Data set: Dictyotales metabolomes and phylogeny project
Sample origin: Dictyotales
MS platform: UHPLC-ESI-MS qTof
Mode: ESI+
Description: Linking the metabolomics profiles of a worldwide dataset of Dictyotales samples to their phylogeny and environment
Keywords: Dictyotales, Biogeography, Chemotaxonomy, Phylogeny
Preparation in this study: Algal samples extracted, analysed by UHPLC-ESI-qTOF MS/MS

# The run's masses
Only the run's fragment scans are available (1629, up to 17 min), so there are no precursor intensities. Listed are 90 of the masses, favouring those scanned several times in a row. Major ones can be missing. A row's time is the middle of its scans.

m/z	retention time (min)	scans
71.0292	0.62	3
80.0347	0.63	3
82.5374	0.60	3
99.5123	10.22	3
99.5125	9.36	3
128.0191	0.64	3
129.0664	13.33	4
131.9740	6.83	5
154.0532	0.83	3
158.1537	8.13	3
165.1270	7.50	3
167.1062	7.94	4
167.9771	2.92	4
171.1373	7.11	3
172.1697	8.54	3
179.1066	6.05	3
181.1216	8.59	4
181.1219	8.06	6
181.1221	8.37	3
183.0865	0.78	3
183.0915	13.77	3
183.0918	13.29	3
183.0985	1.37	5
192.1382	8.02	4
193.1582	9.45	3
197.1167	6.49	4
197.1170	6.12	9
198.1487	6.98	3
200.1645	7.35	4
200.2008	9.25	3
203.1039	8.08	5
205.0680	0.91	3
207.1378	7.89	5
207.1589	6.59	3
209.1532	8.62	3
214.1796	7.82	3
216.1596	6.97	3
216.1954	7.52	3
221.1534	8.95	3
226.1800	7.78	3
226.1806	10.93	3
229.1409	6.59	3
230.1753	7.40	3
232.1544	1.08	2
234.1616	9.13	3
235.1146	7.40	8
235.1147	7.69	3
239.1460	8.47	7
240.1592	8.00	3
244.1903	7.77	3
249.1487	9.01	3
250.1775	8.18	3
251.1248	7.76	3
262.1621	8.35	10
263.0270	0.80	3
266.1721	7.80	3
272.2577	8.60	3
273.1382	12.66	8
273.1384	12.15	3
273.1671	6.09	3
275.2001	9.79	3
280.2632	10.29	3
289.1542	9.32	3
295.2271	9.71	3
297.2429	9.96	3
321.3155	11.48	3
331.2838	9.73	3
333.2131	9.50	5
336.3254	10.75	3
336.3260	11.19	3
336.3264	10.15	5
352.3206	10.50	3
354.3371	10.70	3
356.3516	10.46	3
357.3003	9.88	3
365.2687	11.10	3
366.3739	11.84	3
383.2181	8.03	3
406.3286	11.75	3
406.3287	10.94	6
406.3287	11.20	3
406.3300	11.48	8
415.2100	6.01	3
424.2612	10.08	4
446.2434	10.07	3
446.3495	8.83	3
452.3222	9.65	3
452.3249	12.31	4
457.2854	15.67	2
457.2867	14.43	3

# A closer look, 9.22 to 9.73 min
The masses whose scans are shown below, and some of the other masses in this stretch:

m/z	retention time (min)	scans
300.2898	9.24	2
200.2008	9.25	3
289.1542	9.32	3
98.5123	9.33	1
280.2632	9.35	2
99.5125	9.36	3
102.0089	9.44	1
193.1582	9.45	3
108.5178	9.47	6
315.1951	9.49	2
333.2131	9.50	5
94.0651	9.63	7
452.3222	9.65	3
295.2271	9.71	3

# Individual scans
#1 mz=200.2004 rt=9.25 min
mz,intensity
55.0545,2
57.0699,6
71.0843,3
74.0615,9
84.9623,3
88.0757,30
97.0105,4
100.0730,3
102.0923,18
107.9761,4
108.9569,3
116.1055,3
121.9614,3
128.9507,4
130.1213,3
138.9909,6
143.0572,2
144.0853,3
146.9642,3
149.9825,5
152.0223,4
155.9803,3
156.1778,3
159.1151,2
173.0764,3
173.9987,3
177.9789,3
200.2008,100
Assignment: C12H26NO+; most likely C12H25NO as [M+H]+. No structure assigned.
Ranked candidates for C12H25NO [M+H]+:
  Dodecanamide, CCCCCCCCCCCC(N)=O: 0.49
  not listed: 0.51

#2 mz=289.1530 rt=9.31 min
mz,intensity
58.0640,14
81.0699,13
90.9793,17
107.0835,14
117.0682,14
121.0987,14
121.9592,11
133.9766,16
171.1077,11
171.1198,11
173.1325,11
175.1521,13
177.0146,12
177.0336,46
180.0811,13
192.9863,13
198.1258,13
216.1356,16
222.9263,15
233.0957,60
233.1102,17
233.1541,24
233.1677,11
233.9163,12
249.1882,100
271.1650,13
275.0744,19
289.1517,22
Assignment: By mass alone: 173.1325 C13H17+, 81.0699 C6H9+.

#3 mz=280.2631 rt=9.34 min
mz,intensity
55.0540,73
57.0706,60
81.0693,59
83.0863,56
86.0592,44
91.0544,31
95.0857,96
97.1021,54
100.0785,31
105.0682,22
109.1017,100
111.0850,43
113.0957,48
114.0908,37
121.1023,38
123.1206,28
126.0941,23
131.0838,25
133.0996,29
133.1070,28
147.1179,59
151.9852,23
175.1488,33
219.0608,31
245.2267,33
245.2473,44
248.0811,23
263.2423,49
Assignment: A weak lead: FA 18:2 amide, C18H33NO, [M+H]+.

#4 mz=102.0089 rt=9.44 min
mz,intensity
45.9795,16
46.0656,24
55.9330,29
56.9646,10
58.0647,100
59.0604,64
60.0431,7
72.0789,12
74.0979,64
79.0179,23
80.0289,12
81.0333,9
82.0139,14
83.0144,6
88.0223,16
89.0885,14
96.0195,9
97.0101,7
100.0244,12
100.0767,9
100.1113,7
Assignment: By mass alone: 79.0179 C5H3O+.

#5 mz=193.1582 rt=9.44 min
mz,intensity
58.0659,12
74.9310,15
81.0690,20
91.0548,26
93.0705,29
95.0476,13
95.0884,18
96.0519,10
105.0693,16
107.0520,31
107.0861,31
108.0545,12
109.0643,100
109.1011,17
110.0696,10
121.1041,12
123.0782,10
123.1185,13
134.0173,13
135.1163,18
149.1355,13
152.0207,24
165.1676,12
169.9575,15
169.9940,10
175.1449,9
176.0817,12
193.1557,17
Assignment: Composition C13H21O+; not identified further.
Ranked candidates for C13H20O [M+H]+:
  Damascone, CC=CC(=O)C1=C(C)CCCC1(C)C: 0.24
  Cycloionone, CC1=CC=C2C(C)(C)CCCC2(C)O1: 0.10
  not listed: 0.66

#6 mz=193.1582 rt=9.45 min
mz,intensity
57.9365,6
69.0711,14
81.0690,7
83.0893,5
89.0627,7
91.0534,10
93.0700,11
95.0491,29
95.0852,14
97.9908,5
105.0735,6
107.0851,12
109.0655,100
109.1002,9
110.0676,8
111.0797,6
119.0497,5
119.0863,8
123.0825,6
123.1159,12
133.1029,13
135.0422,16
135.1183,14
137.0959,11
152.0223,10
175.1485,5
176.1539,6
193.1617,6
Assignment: Composition C13H21O+; not identified further.
Ranked candidates for C13H20O [M+H]+:
  Cycloionone, CC1=CC=C2C(C)(C)CCCC2(C)O1: 0.24
  4-(2,2,6-trimethylcyclohexylidene)but-3-en-2-one, CC(=O)C=C=C1C(C)CCCC1(C)C: 0.09
  .beta.-Pinene, 3-(acetylmethyl)-, C=C1C(CC(C)=O)CC2CC1C2(C)C: 0.08
  3-[(E)-but-1-enyl]-2,4,4-trimethylcyclohex-2-en-1-one, CCC=CC1=C(C)C(=O)CCC1(C)C (in silico): 0.03
  not listed: 0.56

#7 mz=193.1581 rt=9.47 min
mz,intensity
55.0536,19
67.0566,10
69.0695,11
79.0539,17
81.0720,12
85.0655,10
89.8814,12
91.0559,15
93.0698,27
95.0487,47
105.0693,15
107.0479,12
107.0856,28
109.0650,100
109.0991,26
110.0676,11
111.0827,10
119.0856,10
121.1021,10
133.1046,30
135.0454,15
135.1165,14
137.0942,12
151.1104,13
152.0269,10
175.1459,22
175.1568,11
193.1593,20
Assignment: Assigned product ions: 109.0650 C7H9O+, 107.0856 C8H11+, 95.0487 C6H7O+, 93.0698 C7H9+, 79.0539 C6H7+, 55.0536 C4H7+. Composition C13H21O+; not identified further.
Ranked candidates for C13H20O [M+H]+:
  Ionone, CC(=O)C=CC1C(C)=CCCC1(C)C: 0.39
  pseudoionone, CC(=O)C=CC=C(C)CCC=C(C)C: 0.10
  7-methyl-4-propan-2-yl-1,3,3a,4,5,7a-hexahydroinden-2-one, CC1=CCC(C(C)C)C2CC(=O)CC12: 0.04
  not listed: 0.47

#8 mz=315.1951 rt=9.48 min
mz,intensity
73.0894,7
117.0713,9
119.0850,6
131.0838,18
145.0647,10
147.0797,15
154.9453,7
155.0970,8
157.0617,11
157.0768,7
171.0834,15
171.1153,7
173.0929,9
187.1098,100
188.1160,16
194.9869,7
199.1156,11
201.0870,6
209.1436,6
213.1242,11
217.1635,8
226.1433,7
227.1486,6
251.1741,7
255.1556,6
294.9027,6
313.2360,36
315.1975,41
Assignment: Composition C20H27O3+; not identified further. Much of the strong signal is not assigned to this ion.

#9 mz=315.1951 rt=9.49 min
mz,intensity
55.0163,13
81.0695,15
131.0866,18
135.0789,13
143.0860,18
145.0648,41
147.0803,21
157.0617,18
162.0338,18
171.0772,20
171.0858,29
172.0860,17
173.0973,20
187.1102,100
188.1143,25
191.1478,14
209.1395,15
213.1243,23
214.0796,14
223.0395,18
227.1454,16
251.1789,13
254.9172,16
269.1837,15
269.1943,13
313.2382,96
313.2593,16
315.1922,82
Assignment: Composition C20H27O3+; not identified further.

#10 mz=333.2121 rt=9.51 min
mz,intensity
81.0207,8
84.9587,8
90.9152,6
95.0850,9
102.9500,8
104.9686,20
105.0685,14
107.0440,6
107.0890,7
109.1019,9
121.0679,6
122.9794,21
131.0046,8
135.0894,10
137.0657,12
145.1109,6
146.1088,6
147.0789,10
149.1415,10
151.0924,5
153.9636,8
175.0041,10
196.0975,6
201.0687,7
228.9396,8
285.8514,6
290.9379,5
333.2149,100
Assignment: By mass alone: 109.1019 C8H13+, 95.0850 C7H11+.

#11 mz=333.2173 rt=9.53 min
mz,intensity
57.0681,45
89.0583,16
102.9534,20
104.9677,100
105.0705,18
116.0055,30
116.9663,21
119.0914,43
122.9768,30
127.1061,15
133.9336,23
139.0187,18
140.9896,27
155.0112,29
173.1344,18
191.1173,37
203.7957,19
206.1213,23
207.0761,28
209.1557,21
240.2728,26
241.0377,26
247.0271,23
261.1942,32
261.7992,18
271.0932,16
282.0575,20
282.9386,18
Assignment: By mass alone: 105.0705 C8H9+.

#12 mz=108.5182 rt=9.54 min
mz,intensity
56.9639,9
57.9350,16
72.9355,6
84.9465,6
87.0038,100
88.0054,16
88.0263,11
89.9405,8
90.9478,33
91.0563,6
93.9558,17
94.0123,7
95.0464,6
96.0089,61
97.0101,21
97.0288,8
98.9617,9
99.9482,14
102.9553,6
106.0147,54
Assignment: No confident match or formula.

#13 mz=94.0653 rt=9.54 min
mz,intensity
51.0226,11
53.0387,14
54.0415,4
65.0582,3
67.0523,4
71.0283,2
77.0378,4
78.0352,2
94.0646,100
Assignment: Composition C6H8N+; not identified further.

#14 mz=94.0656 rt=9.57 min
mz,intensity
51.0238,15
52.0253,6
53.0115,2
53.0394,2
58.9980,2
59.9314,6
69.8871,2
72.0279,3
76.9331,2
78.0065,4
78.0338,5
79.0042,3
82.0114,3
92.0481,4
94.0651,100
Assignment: By mass alone: 78.0338 C5H4N+, 53.0394 C4H5+, 51.0238 C4H3+.

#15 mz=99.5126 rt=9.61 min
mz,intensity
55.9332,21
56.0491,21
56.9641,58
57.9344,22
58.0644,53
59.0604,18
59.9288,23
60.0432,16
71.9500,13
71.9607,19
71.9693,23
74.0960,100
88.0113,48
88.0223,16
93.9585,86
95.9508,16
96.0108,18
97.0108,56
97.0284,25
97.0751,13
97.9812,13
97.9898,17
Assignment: Not annotated.

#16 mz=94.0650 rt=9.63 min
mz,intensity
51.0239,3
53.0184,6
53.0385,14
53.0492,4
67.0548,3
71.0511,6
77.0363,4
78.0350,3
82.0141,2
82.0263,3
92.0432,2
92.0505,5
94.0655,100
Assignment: Peaks explained: 67.0548 C5H7+, 53.0385 C4H5+, 51.0239 C4H3+. Composition C6H8N+; not identified further.

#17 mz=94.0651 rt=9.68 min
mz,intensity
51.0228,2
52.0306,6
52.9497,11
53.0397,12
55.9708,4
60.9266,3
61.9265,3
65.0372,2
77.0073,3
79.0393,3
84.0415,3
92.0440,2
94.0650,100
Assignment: Ion formula probably C6H8N+.

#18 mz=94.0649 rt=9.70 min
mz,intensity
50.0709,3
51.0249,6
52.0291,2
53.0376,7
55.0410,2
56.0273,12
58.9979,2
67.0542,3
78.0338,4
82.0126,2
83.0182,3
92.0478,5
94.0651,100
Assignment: Composition C6H8N+; not identified further.

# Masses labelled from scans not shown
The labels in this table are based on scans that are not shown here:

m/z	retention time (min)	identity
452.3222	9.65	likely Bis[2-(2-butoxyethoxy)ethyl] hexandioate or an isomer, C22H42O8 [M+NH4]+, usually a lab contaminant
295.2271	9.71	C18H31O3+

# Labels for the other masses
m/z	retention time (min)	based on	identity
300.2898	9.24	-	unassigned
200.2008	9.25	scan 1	probably C12H25NO [M+H]+
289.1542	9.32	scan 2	unassigned
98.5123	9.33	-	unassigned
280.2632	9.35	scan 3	tentatively FA 18:2 amide, C18H33NO [M+H]+
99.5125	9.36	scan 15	unassigned
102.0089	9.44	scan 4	unassigned
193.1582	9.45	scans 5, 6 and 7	C13H21O+
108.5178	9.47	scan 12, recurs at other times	unassigned (perhaps background, or a peak's tail)
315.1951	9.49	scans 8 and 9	probably C20H27O3+ (the spectrum may be mixed)
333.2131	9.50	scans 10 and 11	unassigned
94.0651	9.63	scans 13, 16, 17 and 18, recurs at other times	C6H8N+ (perhaps background, or a peak's tail)